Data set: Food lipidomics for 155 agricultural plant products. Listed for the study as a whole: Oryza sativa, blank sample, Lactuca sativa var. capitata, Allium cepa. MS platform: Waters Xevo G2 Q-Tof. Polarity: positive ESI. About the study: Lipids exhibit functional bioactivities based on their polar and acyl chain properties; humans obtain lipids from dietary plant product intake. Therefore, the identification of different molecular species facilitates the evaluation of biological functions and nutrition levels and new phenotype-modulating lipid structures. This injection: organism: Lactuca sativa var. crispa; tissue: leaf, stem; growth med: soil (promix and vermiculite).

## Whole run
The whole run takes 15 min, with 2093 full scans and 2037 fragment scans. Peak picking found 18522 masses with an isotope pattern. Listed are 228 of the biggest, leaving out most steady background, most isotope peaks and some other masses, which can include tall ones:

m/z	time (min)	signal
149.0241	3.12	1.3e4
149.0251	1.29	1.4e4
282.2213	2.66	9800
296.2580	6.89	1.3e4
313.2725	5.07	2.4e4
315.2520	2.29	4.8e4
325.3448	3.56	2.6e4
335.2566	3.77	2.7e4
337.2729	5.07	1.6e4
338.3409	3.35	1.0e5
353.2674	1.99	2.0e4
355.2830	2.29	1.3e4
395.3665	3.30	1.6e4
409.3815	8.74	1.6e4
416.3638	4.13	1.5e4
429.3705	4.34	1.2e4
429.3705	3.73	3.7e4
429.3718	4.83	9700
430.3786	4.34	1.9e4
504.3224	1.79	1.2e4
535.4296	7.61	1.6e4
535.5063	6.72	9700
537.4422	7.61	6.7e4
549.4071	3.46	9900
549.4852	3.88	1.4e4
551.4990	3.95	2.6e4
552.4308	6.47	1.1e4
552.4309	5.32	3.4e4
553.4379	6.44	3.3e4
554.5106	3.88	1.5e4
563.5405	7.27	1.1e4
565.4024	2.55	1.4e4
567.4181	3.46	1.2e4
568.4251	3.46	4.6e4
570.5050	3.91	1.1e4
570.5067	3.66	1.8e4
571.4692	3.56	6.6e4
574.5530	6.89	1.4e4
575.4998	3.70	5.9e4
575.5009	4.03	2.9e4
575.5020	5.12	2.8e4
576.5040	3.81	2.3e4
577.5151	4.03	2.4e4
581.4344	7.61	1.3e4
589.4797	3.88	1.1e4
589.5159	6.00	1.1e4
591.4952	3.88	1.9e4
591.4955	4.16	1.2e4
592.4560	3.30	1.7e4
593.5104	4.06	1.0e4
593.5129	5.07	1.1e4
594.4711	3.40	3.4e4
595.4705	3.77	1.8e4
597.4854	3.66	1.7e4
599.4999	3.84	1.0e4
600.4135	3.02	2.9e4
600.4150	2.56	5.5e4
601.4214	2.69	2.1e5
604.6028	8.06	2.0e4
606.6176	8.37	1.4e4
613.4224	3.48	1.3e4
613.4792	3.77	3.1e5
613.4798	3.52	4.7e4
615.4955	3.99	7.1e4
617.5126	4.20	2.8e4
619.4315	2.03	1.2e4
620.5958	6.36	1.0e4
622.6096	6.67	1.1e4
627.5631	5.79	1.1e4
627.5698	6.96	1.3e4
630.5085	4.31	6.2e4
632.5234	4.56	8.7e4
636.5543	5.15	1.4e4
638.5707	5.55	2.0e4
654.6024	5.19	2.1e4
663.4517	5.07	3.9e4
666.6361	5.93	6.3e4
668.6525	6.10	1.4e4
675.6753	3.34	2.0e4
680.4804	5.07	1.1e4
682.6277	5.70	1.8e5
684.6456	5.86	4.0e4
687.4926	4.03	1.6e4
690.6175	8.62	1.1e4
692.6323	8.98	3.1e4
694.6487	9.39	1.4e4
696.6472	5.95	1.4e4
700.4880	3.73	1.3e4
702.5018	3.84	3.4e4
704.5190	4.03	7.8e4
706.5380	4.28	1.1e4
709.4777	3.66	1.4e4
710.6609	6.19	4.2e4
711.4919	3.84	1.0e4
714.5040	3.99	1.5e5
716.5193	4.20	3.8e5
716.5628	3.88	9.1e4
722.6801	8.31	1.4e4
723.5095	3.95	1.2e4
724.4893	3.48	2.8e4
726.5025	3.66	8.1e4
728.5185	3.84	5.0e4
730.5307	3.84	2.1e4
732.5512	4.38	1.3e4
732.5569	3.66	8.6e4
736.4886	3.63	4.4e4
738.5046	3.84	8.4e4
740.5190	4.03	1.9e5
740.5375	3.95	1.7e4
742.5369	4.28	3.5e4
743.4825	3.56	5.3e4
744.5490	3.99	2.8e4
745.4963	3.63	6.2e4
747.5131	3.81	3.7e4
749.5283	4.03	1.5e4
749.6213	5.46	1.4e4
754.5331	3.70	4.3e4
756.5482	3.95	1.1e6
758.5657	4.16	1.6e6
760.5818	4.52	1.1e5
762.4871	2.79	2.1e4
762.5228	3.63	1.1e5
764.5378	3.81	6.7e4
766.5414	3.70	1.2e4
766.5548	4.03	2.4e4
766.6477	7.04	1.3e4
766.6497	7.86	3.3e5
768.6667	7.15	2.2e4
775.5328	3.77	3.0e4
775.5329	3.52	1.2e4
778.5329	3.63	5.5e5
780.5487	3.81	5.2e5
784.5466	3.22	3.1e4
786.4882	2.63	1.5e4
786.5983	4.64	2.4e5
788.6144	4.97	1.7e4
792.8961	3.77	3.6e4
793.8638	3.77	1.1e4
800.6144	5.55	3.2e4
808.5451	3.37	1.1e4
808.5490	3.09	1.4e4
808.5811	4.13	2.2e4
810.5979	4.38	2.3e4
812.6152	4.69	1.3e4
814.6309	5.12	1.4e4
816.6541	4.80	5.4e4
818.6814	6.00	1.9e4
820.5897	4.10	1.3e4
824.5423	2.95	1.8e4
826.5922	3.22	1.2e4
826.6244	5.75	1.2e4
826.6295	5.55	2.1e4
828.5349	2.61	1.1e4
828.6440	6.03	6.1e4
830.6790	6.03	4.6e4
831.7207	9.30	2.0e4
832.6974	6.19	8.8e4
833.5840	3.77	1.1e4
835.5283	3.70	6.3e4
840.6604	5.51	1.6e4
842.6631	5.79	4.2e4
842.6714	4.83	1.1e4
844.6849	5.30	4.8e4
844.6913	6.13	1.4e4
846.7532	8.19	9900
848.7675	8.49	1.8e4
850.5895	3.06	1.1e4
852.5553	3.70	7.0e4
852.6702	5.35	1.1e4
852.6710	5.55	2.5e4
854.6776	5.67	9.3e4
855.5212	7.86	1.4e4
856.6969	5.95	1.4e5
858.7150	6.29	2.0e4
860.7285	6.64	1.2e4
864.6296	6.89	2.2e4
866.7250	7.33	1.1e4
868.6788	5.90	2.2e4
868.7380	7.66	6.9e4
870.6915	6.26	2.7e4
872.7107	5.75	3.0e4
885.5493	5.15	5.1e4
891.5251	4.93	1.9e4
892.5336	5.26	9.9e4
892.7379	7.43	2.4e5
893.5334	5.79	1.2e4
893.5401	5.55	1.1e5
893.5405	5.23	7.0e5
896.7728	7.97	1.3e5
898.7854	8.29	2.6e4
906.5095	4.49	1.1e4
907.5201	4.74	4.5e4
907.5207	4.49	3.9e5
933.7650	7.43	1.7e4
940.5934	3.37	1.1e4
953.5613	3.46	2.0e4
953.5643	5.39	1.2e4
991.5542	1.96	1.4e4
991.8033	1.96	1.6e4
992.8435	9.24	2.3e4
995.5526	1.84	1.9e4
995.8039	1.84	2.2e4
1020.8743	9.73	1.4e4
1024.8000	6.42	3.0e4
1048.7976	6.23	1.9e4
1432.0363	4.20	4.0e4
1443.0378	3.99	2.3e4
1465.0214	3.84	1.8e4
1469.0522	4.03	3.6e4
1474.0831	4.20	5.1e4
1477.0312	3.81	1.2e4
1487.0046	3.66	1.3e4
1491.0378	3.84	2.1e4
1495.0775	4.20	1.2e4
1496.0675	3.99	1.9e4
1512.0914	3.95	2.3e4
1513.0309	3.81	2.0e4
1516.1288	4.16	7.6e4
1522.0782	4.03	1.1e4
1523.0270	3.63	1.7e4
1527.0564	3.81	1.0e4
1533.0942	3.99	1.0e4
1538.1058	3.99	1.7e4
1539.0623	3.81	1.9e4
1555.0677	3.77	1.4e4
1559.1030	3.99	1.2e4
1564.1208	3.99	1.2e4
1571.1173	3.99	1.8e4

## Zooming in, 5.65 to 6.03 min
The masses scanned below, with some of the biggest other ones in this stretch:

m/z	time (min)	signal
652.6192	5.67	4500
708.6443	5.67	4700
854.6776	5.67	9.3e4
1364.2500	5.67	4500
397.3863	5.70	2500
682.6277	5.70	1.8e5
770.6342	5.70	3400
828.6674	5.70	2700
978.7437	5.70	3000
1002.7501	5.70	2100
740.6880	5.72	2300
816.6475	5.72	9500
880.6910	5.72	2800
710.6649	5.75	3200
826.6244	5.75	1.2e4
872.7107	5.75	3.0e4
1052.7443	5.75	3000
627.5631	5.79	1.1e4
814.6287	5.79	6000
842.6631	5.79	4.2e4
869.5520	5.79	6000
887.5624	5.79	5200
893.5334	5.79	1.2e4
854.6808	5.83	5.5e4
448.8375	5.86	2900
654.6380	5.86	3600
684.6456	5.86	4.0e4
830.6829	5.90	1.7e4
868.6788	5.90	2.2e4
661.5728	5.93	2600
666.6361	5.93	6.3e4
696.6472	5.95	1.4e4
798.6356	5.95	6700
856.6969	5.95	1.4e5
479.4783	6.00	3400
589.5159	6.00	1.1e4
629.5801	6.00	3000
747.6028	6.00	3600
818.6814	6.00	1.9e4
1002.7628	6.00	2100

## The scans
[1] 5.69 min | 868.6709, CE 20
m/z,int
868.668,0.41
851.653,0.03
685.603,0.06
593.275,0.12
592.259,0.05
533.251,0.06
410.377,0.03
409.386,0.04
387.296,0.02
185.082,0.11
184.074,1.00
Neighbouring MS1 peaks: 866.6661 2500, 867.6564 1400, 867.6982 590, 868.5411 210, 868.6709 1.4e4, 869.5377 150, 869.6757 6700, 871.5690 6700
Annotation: Ion C50H95NO8P+, likely [M+H]+ of C50H94NO8P; structure open. Confidence 0.90.

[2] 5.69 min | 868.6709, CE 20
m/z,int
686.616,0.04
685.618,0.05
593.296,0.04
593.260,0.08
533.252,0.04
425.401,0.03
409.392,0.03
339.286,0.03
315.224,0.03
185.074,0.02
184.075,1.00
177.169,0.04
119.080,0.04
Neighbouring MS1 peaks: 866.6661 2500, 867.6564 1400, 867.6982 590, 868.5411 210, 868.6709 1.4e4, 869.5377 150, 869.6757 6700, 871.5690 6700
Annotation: Likely the lipid PC 42:3 (C50H94NO8P, [M+H]+). Confidence 0.82.

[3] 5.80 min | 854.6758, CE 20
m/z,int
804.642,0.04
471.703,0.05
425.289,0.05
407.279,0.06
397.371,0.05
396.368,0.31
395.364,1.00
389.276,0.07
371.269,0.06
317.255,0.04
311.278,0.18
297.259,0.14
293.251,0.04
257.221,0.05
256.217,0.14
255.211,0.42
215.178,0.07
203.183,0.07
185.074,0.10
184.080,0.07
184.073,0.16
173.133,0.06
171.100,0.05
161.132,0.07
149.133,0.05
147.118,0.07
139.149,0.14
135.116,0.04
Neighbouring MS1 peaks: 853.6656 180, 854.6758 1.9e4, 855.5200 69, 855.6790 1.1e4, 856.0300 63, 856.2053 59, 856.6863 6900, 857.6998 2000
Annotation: Ion C53H92NO7+, likely [M+NH4]+ of C53H88O7; structure open. Confidence 0.89. Likely class: Steroids and steroid derivatives. This scan alone may not settle the call.
Structure candidates for C53H88O7 [M+NH4]+, most likely first: C=C(C)C(CC)CCC(C)C1CCC2C3CC=C4CC(OC5OC(COC(=O)CCCCCCCC=CCC=CCCCCC)C(O)C(O)C5O)CCC4(C)C3CCC12C: 0.08 | CCCCCCC=CCC=CCCCCCCCC(=O)OCC1OC(OC2CCC3(C)C(=CCC4C3CCC3(C)C(C(C)C=CC(C)C(C)C)CCC43)C2)C(O)C(O)C1O: 0.05 | not listed: 0.87

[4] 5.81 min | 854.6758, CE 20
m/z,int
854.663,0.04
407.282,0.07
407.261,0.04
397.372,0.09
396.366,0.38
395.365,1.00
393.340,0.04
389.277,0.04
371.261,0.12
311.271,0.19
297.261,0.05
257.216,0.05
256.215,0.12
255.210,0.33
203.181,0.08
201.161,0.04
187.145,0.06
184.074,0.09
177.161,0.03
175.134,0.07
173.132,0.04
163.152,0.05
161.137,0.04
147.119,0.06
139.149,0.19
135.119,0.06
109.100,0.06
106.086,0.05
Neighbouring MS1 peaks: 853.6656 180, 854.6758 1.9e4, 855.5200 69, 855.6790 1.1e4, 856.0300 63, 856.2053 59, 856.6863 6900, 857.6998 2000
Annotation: Composition C53H92NO7+; not identified further. This scan alone may not settle the call. Confidence 0.91.

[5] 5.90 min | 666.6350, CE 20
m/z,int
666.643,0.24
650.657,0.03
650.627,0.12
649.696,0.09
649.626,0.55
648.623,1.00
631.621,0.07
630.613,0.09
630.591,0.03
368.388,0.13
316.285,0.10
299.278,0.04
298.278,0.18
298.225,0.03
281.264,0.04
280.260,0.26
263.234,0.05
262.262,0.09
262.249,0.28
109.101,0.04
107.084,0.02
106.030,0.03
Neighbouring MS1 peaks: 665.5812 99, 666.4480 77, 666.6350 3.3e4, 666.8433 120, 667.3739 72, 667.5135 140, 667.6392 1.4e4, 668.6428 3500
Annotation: Composition C42H84NO4+; not identified further. This scan alone may not settle the call.

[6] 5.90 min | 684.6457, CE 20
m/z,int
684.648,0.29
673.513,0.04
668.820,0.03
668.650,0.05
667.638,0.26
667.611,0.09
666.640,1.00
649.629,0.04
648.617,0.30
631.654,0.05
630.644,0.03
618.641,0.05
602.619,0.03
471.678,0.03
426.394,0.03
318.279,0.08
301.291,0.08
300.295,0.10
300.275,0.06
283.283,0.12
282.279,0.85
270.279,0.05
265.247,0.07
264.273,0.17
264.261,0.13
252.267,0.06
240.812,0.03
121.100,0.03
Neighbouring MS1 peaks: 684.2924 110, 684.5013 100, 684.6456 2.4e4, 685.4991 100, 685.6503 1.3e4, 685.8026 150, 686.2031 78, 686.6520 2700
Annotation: Tentatively the lipid Cer 42:0;O4 (C42H85NO5, [M+H]+). Confidence 0.69.

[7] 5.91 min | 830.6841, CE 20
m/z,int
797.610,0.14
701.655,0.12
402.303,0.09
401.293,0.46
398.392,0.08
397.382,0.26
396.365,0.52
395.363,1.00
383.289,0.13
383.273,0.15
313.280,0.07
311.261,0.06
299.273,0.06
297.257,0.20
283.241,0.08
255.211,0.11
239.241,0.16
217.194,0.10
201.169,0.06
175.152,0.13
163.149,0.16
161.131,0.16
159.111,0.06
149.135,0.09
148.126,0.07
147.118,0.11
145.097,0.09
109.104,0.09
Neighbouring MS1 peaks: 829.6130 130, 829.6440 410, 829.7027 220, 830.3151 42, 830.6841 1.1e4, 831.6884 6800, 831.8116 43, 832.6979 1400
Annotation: Composition C51H92NO7+; not identified further. Confidence 0.97.

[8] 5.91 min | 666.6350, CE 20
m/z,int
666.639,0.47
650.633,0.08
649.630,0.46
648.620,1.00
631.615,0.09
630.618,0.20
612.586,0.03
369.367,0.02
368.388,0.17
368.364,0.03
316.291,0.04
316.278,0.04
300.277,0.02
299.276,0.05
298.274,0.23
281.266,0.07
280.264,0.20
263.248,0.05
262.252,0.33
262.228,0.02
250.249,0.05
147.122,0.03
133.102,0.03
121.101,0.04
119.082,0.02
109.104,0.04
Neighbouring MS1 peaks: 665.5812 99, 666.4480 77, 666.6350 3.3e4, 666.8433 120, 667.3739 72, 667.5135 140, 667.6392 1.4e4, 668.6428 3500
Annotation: Composition C42H84NO4+; not identified further. Confidence 1.00. Likely class: Sphingolipids.

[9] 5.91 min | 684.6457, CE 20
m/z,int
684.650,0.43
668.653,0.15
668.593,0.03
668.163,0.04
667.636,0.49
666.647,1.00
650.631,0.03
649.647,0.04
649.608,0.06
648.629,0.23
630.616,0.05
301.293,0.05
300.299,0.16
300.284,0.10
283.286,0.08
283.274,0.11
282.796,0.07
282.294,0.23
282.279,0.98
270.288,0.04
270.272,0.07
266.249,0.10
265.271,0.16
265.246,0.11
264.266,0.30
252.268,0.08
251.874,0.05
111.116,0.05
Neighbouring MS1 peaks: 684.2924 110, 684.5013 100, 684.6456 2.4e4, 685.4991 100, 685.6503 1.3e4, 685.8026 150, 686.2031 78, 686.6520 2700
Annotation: Composition C42H86NO5+; not identified further.

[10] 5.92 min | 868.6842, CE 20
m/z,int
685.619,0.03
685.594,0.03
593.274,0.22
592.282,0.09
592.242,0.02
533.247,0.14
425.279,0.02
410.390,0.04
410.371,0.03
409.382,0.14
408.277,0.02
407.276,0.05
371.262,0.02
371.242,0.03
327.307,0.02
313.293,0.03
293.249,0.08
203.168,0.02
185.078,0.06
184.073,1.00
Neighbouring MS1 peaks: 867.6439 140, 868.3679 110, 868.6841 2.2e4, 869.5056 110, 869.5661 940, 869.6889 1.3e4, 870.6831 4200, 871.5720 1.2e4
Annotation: Ion C50H95NO8P+, likely [M+H]+ of C50H94NO8P; structure open. Confidence 0.78.

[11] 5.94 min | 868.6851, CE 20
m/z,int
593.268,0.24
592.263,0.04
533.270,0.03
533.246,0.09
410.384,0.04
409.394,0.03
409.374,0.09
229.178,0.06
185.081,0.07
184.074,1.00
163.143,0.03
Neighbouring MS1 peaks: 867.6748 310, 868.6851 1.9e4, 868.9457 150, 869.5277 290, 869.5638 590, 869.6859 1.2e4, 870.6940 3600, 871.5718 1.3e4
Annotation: Ion C50H95NO8P+, likely [M+H]+ of C50H94NO8P; structure open. Confidence 0.81. Likely class: Glycerophospholipids.

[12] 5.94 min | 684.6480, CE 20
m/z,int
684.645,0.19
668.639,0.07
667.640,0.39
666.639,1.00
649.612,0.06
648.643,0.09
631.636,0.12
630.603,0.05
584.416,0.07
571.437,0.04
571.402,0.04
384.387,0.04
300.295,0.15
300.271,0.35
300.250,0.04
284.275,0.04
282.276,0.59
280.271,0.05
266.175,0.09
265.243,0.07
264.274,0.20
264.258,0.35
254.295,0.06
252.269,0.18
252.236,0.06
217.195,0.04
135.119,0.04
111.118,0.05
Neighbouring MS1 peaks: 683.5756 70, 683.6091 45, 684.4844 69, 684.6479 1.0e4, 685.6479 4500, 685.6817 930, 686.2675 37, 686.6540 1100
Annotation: Likely the lipid Cer 42:0;O4 (C42H85NO5, [M+H]+).

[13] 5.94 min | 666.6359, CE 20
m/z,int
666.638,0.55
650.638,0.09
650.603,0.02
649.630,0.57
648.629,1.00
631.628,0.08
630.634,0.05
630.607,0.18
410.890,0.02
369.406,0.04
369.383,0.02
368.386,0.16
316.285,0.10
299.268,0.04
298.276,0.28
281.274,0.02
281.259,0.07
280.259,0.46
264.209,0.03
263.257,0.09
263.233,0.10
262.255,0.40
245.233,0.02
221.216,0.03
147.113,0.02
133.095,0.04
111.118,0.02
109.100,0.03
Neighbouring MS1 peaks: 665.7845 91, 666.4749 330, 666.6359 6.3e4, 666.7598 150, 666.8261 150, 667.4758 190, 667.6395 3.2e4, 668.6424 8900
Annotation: Ion C42H84NO4+, likely [M+H]+ of C42H83NO4; structure open. This scan alone may not settle the call. Confidence 0.82.

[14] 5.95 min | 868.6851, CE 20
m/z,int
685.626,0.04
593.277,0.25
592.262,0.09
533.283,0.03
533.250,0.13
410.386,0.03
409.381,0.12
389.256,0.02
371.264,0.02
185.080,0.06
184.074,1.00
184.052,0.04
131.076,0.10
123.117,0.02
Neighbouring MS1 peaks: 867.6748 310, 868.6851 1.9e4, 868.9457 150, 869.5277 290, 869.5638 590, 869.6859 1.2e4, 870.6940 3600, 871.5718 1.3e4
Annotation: Ion C50H95NO8P+, likely [M+H]+ of C50H94NO8P; structure open. Confidence 0.80.

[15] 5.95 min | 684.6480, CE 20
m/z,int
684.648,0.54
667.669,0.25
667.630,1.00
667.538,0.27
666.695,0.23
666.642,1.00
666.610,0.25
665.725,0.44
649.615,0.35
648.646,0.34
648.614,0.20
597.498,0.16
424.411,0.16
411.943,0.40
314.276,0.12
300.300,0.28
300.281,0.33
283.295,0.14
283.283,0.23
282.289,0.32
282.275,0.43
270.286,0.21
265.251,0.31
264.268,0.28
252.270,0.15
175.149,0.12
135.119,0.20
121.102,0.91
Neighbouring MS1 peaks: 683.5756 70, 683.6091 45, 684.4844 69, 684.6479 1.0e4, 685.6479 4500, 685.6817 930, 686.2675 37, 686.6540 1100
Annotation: Ion formula probably C42H86NO5+. Confidence 0.81.

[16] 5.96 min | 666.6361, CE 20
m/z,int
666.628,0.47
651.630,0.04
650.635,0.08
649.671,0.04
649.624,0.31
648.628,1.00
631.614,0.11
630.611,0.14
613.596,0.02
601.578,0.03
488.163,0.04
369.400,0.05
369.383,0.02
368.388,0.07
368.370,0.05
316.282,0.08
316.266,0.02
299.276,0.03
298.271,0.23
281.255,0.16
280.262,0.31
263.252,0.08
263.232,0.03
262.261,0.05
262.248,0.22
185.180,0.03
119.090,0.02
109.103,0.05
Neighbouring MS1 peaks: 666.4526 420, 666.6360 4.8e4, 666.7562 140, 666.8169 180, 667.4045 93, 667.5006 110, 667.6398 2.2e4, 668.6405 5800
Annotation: Ion C42H84NO4+, likely [M+H]+ of C42H83NO4; structure open. This scan alone may not settle the call. Confidence 0.82.

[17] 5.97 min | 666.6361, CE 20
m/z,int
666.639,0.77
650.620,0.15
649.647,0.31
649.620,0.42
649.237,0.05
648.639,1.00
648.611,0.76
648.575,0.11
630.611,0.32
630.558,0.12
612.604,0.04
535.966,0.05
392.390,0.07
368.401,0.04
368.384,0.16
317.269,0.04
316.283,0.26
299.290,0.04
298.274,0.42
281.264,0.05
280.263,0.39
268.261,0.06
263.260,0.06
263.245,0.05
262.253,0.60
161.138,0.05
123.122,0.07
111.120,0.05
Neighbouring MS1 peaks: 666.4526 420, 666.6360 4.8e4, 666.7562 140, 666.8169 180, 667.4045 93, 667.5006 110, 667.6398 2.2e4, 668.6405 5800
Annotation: Ion formula probably C42H84NO4+. Confidence 0.84. Likely class: Sphingolipids.

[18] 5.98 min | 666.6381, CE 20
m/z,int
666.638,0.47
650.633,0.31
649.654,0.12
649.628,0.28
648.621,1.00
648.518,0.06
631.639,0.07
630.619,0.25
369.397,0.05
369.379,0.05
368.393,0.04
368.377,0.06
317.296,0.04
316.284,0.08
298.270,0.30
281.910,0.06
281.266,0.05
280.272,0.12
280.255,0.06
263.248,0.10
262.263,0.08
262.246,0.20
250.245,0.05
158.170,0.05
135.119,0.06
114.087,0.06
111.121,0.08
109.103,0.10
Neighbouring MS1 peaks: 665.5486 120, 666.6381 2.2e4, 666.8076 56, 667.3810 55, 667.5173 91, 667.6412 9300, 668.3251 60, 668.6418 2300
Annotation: Composition C42H84NO4+; not identified further.

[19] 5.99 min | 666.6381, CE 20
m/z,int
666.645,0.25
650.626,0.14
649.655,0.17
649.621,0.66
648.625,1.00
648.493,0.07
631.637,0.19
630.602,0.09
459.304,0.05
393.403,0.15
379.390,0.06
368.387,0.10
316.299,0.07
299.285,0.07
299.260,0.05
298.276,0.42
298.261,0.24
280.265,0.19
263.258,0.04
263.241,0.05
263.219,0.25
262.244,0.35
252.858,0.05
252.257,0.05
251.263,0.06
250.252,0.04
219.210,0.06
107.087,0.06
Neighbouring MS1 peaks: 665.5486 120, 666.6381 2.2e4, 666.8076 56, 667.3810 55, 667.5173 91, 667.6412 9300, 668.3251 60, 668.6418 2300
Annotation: Assigned ions: 648.625 C42H82NO3+, 298.276 C18H36NO2+, 280.265 C18H34NO+. Ion C42H84NO4+, likely [M+H]+ of C42H83NO4; structure open.

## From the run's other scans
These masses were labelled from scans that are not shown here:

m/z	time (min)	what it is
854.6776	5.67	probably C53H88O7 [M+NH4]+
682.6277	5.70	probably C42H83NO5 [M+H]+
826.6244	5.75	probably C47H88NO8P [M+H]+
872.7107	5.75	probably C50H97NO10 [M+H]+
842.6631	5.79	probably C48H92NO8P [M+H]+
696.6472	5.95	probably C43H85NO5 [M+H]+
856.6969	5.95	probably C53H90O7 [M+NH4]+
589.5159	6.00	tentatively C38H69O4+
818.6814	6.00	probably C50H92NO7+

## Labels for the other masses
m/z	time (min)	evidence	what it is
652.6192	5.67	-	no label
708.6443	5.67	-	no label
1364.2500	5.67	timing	probably [2M+H]+ of the molecule that gives 682.6277 (C42H83NO5)
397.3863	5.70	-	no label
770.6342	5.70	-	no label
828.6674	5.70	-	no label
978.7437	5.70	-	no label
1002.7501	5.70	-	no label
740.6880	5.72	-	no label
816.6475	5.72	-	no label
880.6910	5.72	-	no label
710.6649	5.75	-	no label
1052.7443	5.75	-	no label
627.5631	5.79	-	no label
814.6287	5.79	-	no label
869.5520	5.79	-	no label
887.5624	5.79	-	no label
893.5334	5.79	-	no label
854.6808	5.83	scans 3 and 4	probably C53H88O7 [M+NH4]+
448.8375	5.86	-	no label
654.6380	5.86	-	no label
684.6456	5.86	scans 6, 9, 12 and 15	likely Cer 42:0;O4, C42H85NO5 [M+H]+
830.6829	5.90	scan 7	C51H92NO7+
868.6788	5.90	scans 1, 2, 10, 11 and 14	likely PC 42:3, C50H94NO8P [M+H]+
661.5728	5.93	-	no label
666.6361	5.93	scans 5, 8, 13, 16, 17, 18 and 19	probably C42H83NO4 [M+H]+
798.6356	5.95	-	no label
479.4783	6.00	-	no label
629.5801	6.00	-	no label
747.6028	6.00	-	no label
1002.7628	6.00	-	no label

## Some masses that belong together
- At 5.70 min, 2 masses probably come from one molecule, C42H83NO5: 682.6277 [M+H]+ and 1364.2500 [2M+H]+.